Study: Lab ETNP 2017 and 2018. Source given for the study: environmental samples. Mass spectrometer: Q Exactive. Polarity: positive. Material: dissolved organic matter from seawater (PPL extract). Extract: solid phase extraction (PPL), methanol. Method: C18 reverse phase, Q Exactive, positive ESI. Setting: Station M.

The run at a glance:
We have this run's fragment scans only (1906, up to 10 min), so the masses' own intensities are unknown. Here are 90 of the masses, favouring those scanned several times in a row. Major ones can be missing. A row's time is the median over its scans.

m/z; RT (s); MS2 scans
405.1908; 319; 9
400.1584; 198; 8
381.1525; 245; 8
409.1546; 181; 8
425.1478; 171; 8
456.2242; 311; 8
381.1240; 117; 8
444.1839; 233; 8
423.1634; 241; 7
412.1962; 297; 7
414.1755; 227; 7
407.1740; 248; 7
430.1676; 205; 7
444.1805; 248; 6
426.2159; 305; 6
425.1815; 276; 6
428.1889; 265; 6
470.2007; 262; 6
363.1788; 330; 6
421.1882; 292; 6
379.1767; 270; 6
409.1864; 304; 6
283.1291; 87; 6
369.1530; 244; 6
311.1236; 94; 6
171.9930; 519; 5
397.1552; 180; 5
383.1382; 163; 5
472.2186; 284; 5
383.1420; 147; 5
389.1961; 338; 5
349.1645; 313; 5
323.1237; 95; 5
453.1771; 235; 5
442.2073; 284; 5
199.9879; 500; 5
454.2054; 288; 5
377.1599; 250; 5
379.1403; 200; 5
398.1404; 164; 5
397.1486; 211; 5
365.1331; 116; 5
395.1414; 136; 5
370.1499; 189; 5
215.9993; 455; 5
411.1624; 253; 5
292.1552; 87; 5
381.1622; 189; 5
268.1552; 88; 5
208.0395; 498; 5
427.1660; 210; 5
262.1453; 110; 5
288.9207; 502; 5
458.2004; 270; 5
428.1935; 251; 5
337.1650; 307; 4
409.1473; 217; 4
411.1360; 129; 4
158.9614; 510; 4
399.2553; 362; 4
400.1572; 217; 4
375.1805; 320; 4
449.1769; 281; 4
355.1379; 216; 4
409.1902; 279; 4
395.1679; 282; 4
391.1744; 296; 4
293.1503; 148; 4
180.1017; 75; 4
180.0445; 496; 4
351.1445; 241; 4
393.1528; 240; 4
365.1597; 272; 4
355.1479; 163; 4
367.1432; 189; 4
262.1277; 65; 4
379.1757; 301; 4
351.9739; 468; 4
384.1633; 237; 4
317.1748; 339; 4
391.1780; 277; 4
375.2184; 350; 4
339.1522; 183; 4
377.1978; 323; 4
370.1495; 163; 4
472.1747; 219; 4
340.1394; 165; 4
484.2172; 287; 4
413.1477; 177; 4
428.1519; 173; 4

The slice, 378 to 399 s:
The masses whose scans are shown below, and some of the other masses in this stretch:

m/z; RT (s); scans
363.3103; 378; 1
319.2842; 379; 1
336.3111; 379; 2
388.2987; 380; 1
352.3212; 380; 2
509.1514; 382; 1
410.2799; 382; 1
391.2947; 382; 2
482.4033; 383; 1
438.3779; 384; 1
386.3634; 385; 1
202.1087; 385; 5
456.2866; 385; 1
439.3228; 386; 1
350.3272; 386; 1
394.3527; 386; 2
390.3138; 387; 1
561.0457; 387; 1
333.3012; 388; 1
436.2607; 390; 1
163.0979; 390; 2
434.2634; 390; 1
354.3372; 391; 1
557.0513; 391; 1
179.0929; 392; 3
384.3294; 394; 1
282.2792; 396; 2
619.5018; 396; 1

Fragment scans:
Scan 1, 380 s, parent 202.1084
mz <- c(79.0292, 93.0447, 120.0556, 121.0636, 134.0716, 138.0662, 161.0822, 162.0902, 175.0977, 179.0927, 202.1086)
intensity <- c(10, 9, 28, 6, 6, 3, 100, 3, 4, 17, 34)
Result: The ion is C10H12N5+.
Peak assignments:
- m/z 202.1086 precursor
- m/z 161.0822 C8H9N4+ (loss of C2H3N)
- m/z 134.0716 C7H8N3+ (loss of C3H4N2)
- m/z 120.0556 C6H6N3+ (loss of C4H6N2)
- m/z 93.0447 C5H5N2+ (loss of C5H7N3)
- m/z 79.0292 C4H3N2+ (loss of C6H9N3)

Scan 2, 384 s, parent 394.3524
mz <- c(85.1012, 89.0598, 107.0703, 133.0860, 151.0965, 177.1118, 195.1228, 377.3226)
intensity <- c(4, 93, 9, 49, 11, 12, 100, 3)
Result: Likely formula C21H44O5 ([M+NH4]+, ion C21H48NO5+). Likely class: Organooxygen compounds.
Peak assignments:
- m/z 195.1228 C8H19O5+ (loss of C13H29N)
- m/z 151.0965 C6H15O4+
- m/z 107.0703 C4H11O3+
Candidates for C21H44O5 [M+NH4]+, with the chance of each:
- 2-[2-[2-(2-tridecoxyethoxy)ethoxy]ethoxy]ethanol, CCCCCCCCCCCCCOCCOCCOCCOCCO 0.13
- 2-[2-[2-(2-tridecan-7-yloxyethoxy)ethoxy]ethoxy]ethanol, CCCCCCC(CCCCCC)OCCOCCOCCOCCO 0.06
- CCCCCCCCCCCC(C)OCCOCCOCCOCCO (in silico) 0.04
- not listed 0.77

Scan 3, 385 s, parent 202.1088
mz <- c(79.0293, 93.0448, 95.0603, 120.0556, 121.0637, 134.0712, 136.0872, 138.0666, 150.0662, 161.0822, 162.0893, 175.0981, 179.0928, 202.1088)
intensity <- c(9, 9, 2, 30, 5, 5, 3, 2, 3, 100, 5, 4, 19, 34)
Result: The ion is C10H12N5+.
Peak assignments:
- m/z 202.1088 precursor
- m/z 175.0981 C9H11N4+ (loss of HCN)
- m/z 161.0822 C8H9N4+ (loss of C2H3N)
- m/z 134.0712 C7H8N3+ (loss of C3H4N2)
- m/z 120.0556 C6H6N3+ (loss of C4H6N2)
- m/z 93.0448 C5H5N2+ (loss of C5H7N3)
- m/z 79.0293 C4H3N2+ (loss of C6H9N3)

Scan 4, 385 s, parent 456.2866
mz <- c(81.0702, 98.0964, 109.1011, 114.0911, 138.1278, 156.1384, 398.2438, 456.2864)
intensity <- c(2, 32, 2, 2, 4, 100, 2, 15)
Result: Small ions: 156.1384 C9H18NO+, 98.0964 C6H12N+. Formula candidates: C26H38N3O4+ 0.35; C24H43NO5P+ 0.19.

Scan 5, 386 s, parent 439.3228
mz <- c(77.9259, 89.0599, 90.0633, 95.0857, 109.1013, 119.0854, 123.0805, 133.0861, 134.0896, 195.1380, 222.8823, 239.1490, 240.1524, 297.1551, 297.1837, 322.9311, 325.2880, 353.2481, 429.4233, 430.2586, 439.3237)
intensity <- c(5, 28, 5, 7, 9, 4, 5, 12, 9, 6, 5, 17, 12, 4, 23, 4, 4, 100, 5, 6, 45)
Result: Best ion formula, uncertain: C29H43O3+.
Peak assignments:
- m/z 439.3237 precursor
- m/z 353.2481 C24H33O2+ (loss of C5H10O)
- m/z 325.2880 C24H37+ (loss of C5H6O3)
- m/z 297.1837 C20H25O2+ (loss of C9H18O)
- m/z 195.1380 C12H19O2+
- m/z 123.0805 C8H11O+
- m/z 119.0854 C9H11+
- m/z 109.1013 C8H13+
- m/z 95.0857 C7H11+

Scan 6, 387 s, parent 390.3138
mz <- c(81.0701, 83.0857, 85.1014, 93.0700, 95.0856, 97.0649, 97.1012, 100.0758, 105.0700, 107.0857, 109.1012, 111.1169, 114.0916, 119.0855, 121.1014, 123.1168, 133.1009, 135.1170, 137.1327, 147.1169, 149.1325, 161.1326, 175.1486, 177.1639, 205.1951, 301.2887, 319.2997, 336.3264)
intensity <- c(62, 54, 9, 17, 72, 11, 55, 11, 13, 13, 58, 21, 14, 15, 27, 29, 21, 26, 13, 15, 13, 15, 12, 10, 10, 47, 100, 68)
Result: Small ions: 161.1326 C12H17+, 149.1325 C11H17+, 147.1169 C11H15+, 137.1327 C10H17+, 135.1170 C10H15+, 133.1009 C10H13+, 123.1168 C9H15+, 121.1014 C9H13+, 119.0855 C9H11+, 114.0916 C6H12NO+, 111.1169 C8H15+, 109.1012 C8H13+, 107.0857 C8H11+, 105.0700 C8H9+, 100.0758 C5H10NO+, 97.1012 C7H13+, 97.0649 C6H9O+, 95.0856 C7H11+, 93.0700 C7H9+, 85.1014 C6H13+, 83.0857 C6H11+, 81.0701 C6H9+.

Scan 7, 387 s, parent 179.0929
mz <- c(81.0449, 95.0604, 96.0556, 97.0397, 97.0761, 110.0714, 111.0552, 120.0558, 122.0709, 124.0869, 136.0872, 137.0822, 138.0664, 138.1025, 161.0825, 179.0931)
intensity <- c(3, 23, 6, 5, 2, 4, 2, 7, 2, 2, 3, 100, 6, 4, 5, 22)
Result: The ion is C8H11N4O+.
Peak assignments:
- m/z 179.0931 precursor
- m/z 161.0825 C8H9N4+ (loss of H2O)
- m/z 138.0664 C6H8N3O+ (loss of C2H3N)
- m/z 137.0822 C6H9N4+ (loss of C2H2O)
- m/z 120.0558 C6H6N3+ (loss of C2H5NO)
- m/z 110.0714 C5H8N3+ (loss of C3H3NO)
- m/z 97.0397 C4H5N2O+ (loss of C4H6N2)
- m/z 96.0556 C4H6N3+ (loss of C4H5NO)
- m/z 95.0604 C5H7N2+ (loss of C3H4N2O)

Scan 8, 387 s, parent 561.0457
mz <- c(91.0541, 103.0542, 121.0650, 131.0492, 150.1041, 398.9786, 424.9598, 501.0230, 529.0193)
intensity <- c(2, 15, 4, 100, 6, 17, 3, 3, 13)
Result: Mass differences fit CH4O to 529.0193. Small ions: 103.0542 C8H7+.

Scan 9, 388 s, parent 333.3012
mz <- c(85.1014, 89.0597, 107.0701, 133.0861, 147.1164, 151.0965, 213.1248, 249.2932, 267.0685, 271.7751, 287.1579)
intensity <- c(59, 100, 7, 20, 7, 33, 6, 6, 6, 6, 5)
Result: Tentatively 2-[2-(2-tridecoxyethoxy)ethoxy]ethanol, CCCCCCCCCCCCCOCCOCCOCCO or a related isomer (C19H40O4, [M+H]+). Likely class: Organooxygen compounds.
Peak assignments:
- m/z 151.0965 C6H15O4+ (loss of C13H26)
- m/z 147.1164 C11H15+
- m/z 107.0701 C4H11O3+
- m/z 85.1014 C6H13+

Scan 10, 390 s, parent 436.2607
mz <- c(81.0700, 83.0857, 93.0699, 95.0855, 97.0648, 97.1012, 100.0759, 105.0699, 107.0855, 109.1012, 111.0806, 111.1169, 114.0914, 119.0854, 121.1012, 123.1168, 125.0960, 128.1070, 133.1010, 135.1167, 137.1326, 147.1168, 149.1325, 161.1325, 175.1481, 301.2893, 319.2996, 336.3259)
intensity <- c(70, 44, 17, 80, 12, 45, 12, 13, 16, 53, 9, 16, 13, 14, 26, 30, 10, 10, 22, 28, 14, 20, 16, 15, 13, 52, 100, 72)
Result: Small ions: 161.1325 C12H17+, 149.1325 C11H17+, 147.1168 C11H15+, 137.1326 C10H17+, 135.1167 C10H15+, 133.1010 C10H13+, 128.1070 C7H14NO+, 123.1168 C9H15+, 121.1012 C9H13+, 119.0854 C9H11+, 114.0914 C6H12NO+, 111.1169 C8H15+, 111.0806 C7H11O+, 109.1012 C8H13+, 107.0855 C8H11+, 105.0699 C8H9+, 100.0759 C5H10NO+, 97.1012 C7H13+, 97.0648 C6H9O+, 95.0855 C7H11+, 93.0699 C7H9+, 83.0857 C6H11+, 81.0700 C6H9+.

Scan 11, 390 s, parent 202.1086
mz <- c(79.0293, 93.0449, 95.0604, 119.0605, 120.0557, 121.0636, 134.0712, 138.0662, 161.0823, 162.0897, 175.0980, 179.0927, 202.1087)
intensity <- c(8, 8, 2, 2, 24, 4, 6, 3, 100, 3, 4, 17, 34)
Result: The ion is C10H12N5+.
Peak assignments:
- m/z 202.1087 precursor
- m/z 175.0980 C9H11N4+ (loss of HCN)
- m/z 161.0823 C8H9N4+ (loss of C2H3N)
- m/z 134.0712 C7H8N3+ (loss of C3H4N2)
- m/z 120.0557 C6H6N3+ (loss of C4H6N2)
- m/z 93.0449 C5H5N2+ (loss of C5H7N3)
- m/z 79.0293 C4H3N2+ (loss of C6H9N3)

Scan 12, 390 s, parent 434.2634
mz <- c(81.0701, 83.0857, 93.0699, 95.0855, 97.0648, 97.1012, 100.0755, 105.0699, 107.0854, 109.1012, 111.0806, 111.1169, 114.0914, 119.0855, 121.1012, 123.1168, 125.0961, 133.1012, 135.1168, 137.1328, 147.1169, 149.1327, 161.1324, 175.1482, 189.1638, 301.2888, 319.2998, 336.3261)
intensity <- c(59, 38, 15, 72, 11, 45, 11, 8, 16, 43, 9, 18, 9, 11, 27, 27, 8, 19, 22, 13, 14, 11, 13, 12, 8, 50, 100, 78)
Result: Small ions: 161.1324 C12H17+, 149.1327 C11H17+, 147.1169 C11H15+, 137.1328 C10H17+, 135.1168 C10H15+, 133.1012 C10H13+, 125.0961 C8H13O+, 123.1168 C9H15+, 121.1012 C9H13+, 119.0855 C9H11+, 114.0914 C6H12NO+, 111.1169 C8H15+, 111.0806 C7H11O+, 109.1012 C8H13+, 107.0854 C8H11+, 105.0699 C8H9+, 97.1012 C7H13+, 97.0648 C6H9O+, 95.0855 C7H11+, 93.0699 C7H9+, 83.0857 C6H11+, 81.0701 C6H9+.

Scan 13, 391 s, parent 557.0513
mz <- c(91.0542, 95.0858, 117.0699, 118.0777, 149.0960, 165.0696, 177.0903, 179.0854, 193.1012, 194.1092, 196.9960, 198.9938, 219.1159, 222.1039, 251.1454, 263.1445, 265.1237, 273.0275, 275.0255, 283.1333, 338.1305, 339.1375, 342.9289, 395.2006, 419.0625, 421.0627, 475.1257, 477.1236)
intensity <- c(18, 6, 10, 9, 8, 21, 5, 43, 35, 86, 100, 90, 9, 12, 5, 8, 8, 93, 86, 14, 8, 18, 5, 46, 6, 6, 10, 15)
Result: Small ions: 117.0699 C9H9+, 95.0858 C7H11+, 91.0542 C7H7+.

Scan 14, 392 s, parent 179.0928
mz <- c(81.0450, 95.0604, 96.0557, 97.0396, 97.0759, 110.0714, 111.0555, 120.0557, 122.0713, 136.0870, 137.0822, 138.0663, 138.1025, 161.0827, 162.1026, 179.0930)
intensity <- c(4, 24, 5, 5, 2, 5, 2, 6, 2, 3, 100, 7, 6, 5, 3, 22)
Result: The ion is C8H11N4O+.
Peak assignments:
- m/z 179.0930 precursor
- m/z 161.0827 C8H9N4+ (loss of H2O)
- m/z 138.0663 C6H8N3O+ (loss of C2H3N)
- m/z 137.0822 C6H9N4+ (loss of C2H2O)
- m/z 120.0557 C6H6N3+ (loss of C2H5NO)
- m/z 110.0714 C5H8N3+ (loss of C3H3NO)
- m/z 97.0396 C4H5N2O+ (loss of C4H6N2)
- m/z 96.0557 C4H6N3+ (loss of C4H5NO)
- m/z 95.0604 C5H7N2+ (loss of C3H4N2O)

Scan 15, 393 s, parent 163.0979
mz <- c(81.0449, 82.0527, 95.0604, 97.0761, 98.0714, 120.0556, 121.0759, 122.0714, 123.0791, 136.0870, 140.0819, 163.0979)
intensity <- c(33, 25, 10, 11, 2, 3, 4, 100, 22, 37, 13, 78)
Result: The ion is C8H11N4+.
Peak assignments:
- m/z 163.0979 precursor
- m/z 136.0870 C7H10N3+ (loss of HCN)
- m/z 123.0791 C6H9N3+•
- m/z 122.0714 C6H8N3+ (loss of C2H3N)
- m/z 97.0761 C5H9N2+ (loss of C3H2N2)
- m/z 95.0604 C5H7N2+ (loss of C3H4N2)
- m/z 81.0449 C4H5N2+ (loss of C4H6N2)

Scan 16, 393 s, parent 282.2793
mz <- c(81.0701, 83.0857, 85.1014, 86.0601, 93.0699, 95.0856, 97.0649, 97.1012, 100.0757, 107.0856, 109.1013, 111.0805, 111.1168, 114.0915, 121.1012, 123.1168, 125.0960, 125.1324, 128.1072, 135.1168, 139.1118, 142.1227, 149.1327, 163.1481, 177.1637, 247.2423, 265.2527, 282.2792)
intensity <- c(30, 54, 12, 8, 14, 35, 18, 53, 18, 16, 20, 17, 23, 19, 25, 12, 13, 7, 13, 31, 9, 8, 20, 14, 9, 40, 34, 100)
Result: Tentatively the lipid FA 18:1 amide (C18H35NO, [M+H]+).
Peak assignments:
- m/z 282.2792 precursor
- m/z 265.2527 C18H33O+ (loss of NH3)
- m/z 247.2423 C18H31+ (loss of H2O + NH3)
- m/z 149.1327 C11H17+
- m/z 142.1227 C8H16NO+ (loss of C10H20)
- m/z 139.1118 C9H15O+ (loss of C9H21N)
- m/z 135.1168 C10H15+
- m/z 128.1072 C7H14NO+ (loss of C11H22)
- m/z 125.1324 C9H17+ (loss of C9H19NO)
- m/z 125.0960 C8H13O+ (loss of C10H23N)
- m/z 123.1168 C9H15+ (loss of C9H21NO)
- m/z 121.1012 C9H13+
- m/z 114.0915 C6H12NO+ (loss of C12H24)
- m/z 111.1168 C8H15+ (loss of C10H21NO)
- m/z 111.0805 C7H11O+ (loss of C11H25N)
- m/z 109.1013 C8H13+ (loss of C10H23NO)
- m/z 107.0856 C8H11+
- m/z 100.0757 C5H10NO+ (loss of C13H26)
- m/z 97.1012 C7H13+ (loss of C11H23NO)
- m/z 97.0649 C6H9O+ (loss of C12H27N)
- m/z 95.0856 C7H11+ (loss of C11H25NO)
- m/z 93.0699 C7H9+
- m/z 86.0601 C4H8NO+ (loss of C14H28)
- m/z 85.1014 C6H13+ (loss of C12H23NO)
- m/z 83.0857 C6H11+ (loss of C12H25NO)
- m/z 81.0701 C6H9+

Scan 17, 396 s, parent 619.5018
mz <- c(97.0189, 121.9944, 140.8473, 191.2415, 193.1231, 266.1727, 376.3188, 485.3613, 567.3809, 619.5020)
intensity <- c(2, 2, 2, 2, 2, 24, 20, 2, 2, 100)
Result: Best ion formula, uncertain: C35H68N2NaO5+. This ion alone may not settle the call.
Peak assignments:
- m/z 619.5020 precursor
- m/z 376.3188 C22H43NNaO2+
- m/z 266.1727 C13H25NNaO3+
- m/z 193.1231 C12H17O2+

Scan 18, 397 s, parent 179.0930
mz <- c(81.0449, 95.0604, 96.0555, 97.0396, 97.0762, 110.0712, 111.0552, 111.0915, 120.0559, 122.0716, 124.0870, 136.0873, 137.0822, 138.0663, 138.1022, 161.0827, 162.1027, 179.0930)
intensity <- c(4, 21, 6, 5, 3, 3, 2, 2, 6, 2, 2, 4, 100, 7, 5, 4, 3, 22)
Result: The ion is C8H11N4O+.
Peak assignments:
- m/z 179.0930 precursor
- m/z 161.0827 C8H9N4+ (loss of H2O)
- m/z 138.0663 C6H8N3O+ (loss of C2H3N)
- m/z 137.0822 C6H9N4+ (loss of C2H2O)
- m/z 120.0559 C6H6N3+ (loss of C2H5NO)
- m/z 97.0396 C4H5N2O+ (loss of C4H6N2)
- m/z 96.0555 C4H6N3+ (loss of C4H5NO)
- m/z 95.0604 C5H7N2+ (loss of C3H4N2O)

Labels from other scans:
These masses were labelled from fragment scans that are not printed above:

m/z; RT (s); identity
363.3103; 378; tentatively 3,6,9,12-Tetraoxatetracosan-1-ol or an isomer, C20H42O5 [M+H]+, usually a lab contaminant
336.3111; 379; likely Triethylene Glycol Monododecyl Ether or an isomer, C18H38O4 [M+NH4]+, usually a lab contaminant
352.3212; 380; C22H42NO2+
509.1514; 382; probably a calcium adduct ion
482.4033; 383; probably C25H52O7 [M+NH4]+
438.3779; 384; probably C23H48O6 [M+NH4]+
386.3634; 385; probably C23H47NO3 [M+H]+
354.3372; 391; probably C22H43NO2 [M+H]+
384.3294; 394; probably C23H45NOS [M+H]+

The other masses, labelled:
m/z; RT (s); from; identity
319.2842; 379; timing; probably [M+H]+ of the molecule that gives 336.3111 (likely Triethylene Glycol Monododecyl Ether or an isomer), usually a lab contaminant
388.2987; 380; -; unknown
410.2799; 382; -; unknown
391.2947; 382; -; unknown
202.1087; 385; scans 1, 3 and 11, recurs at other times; C10H12N5+ (perhaps background, or a peak's tail)
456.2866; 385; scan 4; unknown
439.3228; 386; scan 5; tentatively C29H43O3+
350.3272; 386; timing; probably [M+NH4]+ of the molecule that gives 333.3012 (tentatively 2-[2-(2-tridecoxyethoxy)ethoxy]ethanol or an isomer), usually a lab contaminant
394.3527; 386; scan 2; probably C21H44O5 [M+NH4]+
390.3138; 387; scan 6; unknown
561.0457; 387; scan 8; unknown
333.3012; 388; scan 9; tentatively 2-[2-(2-tridecoxyethoxy)ethoxy]ethanol or an isomer, C19H40O4 [M+H]+, usually a lab contaminant
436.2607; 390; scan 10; unknown
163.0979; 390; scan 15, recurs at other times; C8H11N4+ (perhaps background, or a peak's tail)
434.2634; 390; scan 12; unknown
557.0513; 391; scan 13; unknown
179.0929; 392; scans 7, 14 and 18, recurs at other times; C8H11N4O+ (perhaps background, or a peak's tail)
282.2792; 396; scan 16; tentatively FA 18:1 amide, C18H35NO [M+H]+, usually a lab contaminant
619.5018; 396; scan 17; tentatively C35H68N2NaO5+

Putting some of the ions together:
- At 379 s, 2 masses probably come from one molecule, likely Triethylene Glycol Monododecyl Ether or an isomer (C18H38O4), usually a lab contaminant: 336.3111 [M+NH4]+ and 319.2842 [M+H]+.
- At 388 s, 2 masses probably come from one molecule, tentatively 2-[2-(2-tridecoxyethoxy)ethoxy]ethanol or an isomer (C19H40O4), usually a lab contaminant: 333.3012 [M+H]+ and 350.3272 [M+NH4]+.